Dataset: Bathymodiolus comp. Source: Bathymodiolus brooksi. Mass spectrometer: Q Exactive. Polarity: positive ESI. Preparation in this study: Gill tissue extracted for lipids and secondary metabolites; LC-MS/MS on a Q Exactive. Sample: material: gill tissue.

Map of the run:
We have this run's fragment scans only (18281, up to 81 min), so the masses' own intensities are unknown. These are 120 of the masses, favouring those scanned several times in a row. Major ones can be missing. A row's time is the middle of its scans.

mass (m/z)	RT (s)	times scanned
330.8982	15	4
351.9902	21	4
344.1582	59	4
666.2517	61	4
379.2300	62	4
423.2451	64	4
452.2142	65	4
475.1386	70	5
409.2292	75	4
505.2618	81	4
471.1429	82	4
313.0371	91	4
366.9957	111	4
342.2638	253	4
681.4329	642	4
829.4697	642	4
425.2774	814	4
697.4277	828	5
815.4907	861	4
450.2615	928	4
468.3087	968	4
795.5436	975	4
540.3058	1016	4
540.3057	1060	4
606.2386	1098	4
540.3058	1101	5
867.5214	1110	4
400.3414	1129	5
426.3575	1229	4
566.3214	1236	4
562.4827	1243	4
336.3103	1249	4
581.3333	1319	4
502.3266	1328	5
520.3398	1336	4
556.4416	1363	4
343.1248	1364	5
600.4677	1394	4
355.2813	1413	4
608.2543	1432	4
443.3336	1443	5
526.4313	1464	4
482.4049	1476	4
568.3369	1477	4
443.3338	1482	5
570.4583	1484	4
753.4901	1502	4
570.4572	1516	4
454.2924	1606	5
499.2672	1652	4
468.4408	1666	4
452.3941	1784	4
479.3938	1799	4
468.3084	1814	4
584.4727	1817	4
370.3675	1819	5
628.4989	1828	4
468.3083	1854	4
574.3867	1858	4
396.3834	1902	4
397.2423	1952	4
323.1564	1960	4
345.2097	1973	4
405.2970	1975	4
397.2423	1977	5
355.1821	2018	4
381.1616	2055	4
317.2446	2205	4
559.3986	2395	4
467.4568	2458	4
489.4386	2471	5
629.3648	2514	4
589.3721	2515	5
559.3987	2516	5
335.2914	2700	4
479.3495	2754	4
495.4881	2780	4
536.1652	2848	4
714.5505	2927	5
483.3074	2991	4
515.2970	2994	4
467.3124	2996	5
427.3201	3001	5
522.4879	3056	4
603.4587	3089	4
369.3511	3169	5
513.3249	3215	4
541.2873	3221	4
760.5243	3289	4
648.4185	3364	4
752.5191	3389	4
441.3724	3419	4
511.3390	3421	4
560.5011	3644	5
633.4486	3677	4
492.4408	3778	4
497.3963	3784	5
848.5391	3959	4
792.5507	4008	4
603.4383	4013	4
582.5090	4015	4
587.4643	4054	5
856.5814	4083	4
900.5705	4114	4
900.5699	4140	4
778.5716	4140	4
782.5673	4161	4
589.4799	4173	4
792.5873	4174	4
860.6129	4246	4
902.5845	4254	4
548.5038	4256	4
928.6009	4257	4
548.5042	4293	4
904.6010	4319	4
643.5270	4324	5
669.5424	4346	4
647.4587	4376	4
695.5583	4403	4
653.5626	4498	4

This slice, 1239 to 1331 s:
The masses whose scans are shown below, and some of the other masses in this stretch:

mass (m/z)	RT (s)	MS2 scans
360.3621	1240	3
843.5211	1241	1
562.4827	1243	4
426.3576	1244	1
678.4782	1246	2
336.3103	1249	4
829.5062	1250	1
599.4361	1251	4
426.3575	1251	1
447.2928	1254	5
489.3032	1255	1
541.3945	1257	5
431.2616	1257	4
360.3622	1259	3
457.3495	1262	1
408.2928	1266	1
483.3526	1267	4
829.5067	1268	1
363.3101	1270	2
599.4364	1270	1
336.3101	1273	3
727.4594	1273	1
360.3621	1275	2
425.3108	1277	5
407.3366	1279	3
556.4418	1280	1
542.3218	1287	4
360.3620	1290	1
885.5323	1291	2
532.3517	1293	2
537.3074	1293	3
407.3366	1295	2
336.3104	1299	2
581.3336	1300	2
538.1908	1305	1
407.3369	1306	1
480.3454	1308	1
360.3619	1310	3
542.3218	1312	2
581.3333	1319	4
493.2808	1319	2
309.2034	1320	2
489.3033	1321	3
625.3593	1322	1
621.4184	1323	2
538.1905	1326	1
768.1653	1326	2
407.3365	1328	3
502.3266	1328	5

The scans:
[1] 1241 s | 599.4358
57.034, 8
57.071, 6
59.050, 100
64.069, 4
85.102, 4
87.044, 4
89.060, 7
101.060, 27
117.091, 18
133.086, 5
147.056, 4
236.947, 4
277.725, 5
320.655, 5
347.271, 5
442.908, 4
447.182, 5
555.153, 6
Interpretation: Tentatively CC(O)COC(C)COC(C)COC(C)COC(C)COCC(C)OCC(C)OCC(C)OCC(C)OCC(C)O or a related isomer (C30H62O11, [M+H]+). Class: Organooxygen compounds.
Fragment ions:
  133.086 = C6H13O3+
  117.091 = C6H13O2+
  101.060 = C5H9O2+
  89.060 = C4H9O2+
  87.044 = C4H7O2+
  85.102 = C6H13+
  59.050 = C3H7O+
  57.071 = C4H9+
  57.034 = C3H5O+

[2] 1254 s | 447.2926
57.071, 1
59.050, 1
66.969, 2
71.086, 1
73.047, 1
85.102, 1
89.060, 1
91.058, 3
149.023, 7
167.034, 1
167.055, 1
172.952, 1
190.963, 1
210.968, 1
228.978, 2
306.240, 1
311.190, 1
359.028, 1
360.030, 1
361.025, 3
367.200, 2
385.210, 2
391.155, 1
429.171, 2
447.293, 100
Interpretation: Ion formula C21H44NaO8+; adduct and structure open. Another ion of the same compound would help confirm this.

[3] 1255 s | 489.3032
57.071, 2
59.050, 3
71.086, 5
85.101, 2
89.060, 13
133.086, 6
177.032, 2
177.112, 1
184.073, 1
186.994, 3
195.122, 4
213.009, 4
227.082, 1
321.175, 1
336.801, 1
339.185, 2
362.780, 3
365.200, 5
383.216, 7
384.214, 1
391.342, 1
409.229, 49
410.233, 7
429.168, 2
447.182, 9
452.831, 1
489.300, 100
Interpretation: Low-mass fragments fit 89.060 C4H9O2+, 71.086 C5H11+, 59.050 C3H7O+. No confident formula. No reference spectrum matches.

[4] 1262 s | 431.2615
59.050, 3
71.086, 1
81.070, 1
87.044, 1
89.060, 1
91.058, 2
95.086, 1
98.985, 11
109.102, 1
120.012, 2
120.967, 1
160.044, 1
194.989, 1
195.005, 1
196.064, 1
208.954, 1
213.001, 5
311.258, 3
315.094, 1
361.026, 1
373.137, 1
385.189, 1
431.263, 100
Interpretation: Ion C20H40NaO8+, likely [M+Na]+ of C20H40O8; structure open. Class: Carboxylic acids and derivatives. Another ion of the same compound would help confirm this.
Fragment ions:
  431.263 = C20H40NaO8+ (precursor)
  311.258 = C19H35O3+
  109.102 = C8H13+
  95.086 = C7H11+
  89.060 = C4H9O2+
  87.044 = C4H7O2+
  81.070 = C6H9+
  71.086 = C5H11+
  59.050 = C3H7O+

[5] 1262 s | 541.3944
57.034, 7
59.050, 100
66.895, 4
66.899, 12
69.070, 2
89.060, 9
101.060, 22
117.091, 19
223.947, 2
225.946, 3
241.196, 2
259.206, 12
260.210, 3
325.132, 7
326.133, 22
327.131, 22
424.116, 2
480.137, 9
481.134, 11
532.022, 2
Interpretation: Tentatively PPG (9), CC(O)COC(C)COC(C)COC(C)COC(C)COC(C)COC(C)COC(C)COC(C)CO (C27H56O10, [M+H]+). Class: Organooxygen compounds.
Fragment ions:
  259.206 = C18H27O+
  117.091 = C6H13O2+
  101.060 = C5H9O2+
  89.060 = C4H9O2+
  59.050 = C3H7O+
  57.034 = C3H5O+
Ranked candidates for C27H56O10 [M+H]+:
  69% PPG (9), CC(O)COC(C)COC(C)COC(C)COC(C)COC(C)COC(C)COC(C)COC(C)CO
  31% other

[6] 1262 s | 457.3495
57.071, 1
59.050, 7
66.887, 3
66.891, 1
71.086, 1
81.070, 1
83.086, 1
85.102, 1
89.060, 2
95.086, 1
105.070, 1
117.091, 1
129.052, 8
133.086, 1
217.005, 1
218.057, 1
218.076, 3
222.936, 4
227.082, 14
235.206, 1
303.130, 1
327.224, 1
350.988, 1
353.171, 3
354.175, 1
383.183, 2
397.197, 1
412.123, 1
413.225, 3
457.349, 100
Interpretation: Low-mass fragments fit 117.091 C6H13O2+, 89.060 C4H9O2+, 81.070 C6H9+, 71.086 C5H11+. No confident formula. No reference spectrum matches.

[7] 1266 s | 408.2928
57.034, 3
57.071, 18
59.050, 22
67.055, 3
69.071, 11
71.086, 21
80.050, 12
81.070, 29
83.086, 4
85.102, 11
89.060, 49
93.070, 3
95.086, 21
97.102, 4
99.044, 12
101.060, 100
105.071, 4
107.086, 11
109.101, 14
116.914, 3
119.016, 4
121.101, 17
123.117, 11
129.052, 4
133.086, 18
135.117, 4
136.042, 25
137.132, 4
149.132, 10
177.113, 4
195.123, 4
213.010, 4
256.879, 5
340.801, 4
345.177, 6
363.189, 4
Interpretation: Low-mass fragments fit 149.132 C11H17+, 133.086 C6H13O3+, 123.117 C9H15+, 121.101 C9H13+, 109.101 C8H13+, 107.086 C8H11+, 101.060 C5H9O2+, 99.044 C5H7O2+, 95.086 C7H11+, 89.060 C4H9O2+, 85.102 C6H13+, 81.070 C6H9+, 80.050 C5H6N+, 71.086 C5H11+, 69.071 C5H9+. No confident formula. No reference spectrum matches.

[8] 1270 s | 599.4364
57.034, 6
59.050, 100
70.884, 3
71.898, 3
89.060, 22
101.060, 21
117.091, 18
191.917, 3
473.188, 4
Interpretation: Tentatively CC(O)COC(C)COC(C)COC(C)COC(C)COCC(C)OCC(C)OCC(C)OCC(C)OCC(C)O or a related isomer (C30H62O11, [M+H]+). Class: Organooxygen compounds.
Fragment ions:
  117.091 = C6H13O2+
  101.060 = C5H9O2+
  89.060 = C4H9O2+
  59.050 = C3H7O+
  57.034 = C3H5O+

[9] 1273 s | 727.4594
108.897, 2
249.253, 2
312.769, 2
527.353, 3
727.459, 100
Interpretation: Tentative composition C37H68NaO12+. Another ion of the same compound would help confirm this.

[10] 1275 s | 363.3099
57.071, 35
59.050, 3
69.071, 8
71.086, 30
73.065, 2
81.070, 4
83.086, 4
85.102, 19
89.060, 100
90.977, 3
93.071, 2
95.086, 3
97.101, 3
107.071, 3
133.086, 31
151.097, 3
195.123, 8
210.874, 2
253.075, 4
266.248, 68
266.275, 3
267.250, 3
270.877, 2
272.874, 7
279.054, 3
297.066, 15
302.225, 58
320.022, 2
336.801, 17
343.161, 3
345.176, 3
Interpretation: Likely 3,6,9,12-Tetraoxatetracosan-1-ol, CCCCCCCCCCCCOCCOCCOCCOCCO or a close isomer (C20H42O5, [M+H]+). Class: Organooxygen compounds.
Fragment ions:
  195.123 = C8H19O5+
  85.102 = C6H13+
  71.086 = C5H11+
  69.071 = C5H9+
  57.071 = C4H9+
Ranked candidates for C20H42O5 [M+H]+:
  27% 3,6,9,12-Tetraoxatetracosan-1-ol, CCCCCCCCCCCCOCCOCCOCCOCCO
  73% other

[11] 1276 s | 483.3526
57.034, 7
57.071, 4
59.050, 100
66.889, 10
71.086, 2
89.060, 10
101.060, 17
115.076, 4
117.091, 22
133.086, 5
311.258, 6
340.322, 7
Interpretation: Tentatively PPG (8), CC(O)COC(C)COC(C)COC(C)COC(C)COC(C)COC(C)COC(C)CO (C24H50O9, [M+H]+). Class: Organooxygen compounds.
Fragment ions:
  133.086 = C6H13O3+
  117.091 = C6H13O2+
  101.060 = C5H9O2+
  89.060 = C4H9O2+
  59.050 = C3H7O+
  57.034 = C3H5O+
Ranked candidates for C24H50O9 [M+H]+:
  57% PPG (8), CC(O)COC(C)COC(C)COC(C)COC(C)COC(C)COC(C)COC(C)CO
  43% other

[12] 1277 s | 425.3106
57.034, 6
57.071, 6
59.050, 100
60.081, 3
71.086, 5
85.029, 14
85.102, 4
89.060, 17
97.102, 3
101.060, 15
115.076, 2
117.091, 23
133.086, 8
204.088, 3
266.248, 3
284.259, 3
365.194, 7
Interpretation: Tentatively PPG (7), CC(O)COC(C)COC(C)COC(C)COC(C)COC(C)COC(C)CO (C21H44O8, [M+H]+). Class: Organooxygen compounds.
Fragment ions:
  133.086 = C6H13O3+
  117.091 = C6H13O2+
  101.060 = C5H9O2+
  89.060 = C4H9O2+
  85.102 = C6H13+
  85.029 = C4H5O2+
  71.086 = C5H11+
  59.050 = C3H7O+
  57.071 = C4H9+
  57.034 = C3H5O+
Ranked candidates for C21H44O8 [M+H]+:
  69% PPG (7), CC(O)COC(C)COC(C)COC(C)COC(C)COC(C)COC(C)CO
  31% other

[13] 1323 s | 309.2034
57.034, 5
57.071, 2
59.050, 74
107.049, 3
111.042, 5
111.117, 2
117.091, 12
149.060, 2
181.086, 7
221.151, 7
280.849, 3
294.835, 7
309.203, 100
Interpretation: Tentatively 2,2,4-Trimethyl-1,3-pentadienol diisobutyrate, CC(C)C(=O)OCC(C)(C)C(OC(=O)C(C)C)C(C)C (C16H30O4, [M+Na]+).
Fragment ions:
  309.203 = C16H30NaO4+ (precursor)
  117.091 = C6H13O2+
  111.042 = C4H8NaO2+
  107.049 = C7H7O+
  59.050 = C3H7O+
  57.034 = C3H5O+
Ranked candidates for C16H30O4 [M+Na]+:
  52% 2,2,4-Trimethyl-1,3-pentadienol diisobutyrate, CC(C)C(=O)OCC(C)(C)C(OC(=O)C(C)C)C(C)C
  48% other

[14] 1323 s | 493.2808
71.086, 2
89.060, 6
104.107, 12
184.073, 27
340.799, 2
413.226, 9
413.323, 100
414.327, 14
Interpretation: Low-mass fragments fit 104.107 C5H14NO+, 89.060 C4H9O2+. No confident formula. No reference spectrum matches.

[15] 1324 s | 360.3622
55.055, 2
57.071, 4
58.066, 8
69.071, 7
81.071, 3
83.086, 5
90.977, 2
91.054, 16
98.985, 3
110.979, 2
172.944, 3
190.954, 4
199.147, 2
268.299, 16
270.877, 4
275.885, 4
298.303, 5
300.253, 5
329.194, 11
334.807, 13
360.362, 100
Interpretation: Likely Cetalkonium, CCCCCCCCCCCCCCCC[N+](C)(C)Cc1ccccc1 or a close isomer (C25H46N, [M]+).

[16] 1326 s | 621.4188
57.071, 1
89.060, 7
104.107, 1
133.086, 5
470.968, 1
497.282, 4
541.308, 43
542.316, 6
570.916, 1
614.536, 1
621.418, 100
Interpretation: Ion formula C30H62NaO11+; adduct and structure open. Another ion of the same compound would help confirm this.

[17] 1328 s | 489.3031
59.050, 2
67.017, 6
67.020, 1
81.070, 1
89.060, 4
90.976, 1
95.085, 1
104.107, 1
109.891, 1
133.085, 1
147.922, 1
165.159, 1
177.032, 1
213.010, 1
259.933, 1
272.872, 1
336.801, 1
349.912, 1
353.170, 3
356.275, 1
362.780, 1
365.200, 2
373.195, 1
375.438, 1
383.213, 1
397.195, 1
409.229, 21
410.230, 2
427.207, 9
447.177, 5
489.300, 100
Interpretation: Low-mass fragments fit 104.107 C5H14NO+, 89.060 C4H9O2+, 59.050 C3H7O+. No confident formula. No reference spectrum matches.

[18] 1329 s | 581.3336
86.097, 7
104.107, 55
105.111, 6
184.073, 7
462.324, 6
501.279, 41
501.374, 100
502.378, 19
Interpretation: Low-mass fragments fit 104.107 C5H14NO+, 86.097 C5H12N+. No confident formula. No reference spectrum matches.

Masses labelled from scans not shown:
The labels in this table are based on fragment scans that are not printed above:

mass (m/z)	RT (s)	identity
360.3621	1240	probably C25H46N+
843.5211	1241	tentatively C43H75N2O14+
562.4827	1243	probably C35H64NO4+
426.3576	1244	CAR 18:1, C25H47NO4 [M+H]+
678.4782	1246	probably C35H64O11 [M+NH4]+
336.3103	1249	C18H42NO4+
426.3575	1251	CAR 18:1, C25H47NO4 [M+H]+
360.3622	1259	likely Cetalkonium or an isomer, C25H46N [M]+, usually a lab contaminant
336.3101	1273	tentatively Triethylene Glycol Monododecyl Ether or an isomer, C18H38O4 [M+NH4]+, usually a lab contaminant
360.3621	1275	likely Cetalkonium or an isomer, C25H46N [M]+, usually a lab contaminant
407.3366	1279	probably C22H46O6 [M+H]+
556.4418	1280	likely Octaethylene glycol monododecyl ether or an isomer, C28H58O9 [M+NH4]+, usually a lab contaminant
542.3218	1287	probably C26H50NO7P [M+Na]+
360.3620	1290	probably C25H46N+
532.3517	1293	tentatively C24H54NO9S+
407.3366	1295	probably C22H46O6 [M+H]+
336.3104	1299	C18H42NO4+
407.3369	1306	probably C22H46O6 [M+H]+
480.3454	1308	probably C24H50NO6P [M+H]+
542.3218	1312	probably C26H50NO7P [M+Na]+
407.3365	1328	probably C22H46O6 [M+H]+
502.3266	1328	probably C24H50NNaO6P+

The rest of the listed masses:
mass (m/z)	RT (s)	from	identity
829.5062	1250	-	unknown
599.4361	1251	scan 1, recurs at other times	tentatively CC(O)COC(C)COC(C)COC(C)COC(C)COCC(C)OCC(C)OCC(C)OCC(C)OCC(C)O or an isomer, C30H62O11 [M+H]+, usually a lab contaminant (perhaps background, or a peak's tail)
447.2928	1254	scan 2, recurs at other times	probably C21H44NaO8+ (perhaps background, or a peak's tail)
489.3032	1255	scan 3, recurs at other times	unknown (perhaps background, or a peak's tail)
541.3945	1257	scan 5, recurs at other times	tentatively PPG (9), C27H56O10 [M+H]+, usually a lab contaminant (perhaps background, or a peak's tail)
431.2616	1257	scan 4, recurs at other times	probably C20H40O8 [M+Na]+ (perhaps background, or a peak's tail)
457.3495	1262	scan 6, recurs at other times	unknown (perhaps background, or a peak's tail)
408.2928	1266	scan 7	unknown
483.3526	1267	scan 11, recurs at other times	tentatively PPG (8), C24H50O9 [M+H]+, usually a lab contaminant (perhaps background, or a peak's tail)
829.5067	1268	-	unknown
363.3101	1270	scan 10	likely 3,6,9,12-Tetraoxatetracosan-1-ol or an isomer, C20H42O5 [M+H]+, usually a lab contaminant
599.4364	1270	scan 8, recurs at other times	tentatively CC(O)COC(C)COC(C)COC(C)COC(C)COCC(C)OCC(C)OCC(C)OCC(C)OCC(C)O or an isomer, C30H62O11 [M+H]+, usually a lab contaminant (perhaps background, or a peak's tail)
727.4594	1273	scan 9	tentatively C37H68NaO12+
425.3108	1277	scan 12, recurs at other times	tentatively PPG (7), C21H44O8 [M+H]+, usually a lab contaminant (perhaps background, or a peak's tail)
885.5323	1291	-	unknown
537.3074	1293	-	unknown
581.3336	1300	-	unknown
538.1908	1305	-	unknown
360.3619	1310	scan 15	likely Cetalkonium or an isomer, C25H46N [M]+, usually a lab contaminant
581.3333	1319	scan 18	unknown
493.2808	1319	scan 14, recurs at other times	unknown (perhaps background, or a peak's tail)
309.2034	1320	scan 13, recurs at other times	tentatively 2,2,4-Trimethyl-1,3-pentadienol diisobutyrate, C16H30O4 [M+Na]+, usually a lab contaminant (perhaps background, or a peak's tail)
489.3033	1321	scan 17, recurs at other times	unknown (perhaps background, or a peak's tail)
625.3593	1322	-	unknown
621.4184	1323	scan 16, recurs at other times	probably C30H62NaO11+ (perhaps background, or a peak's tail)
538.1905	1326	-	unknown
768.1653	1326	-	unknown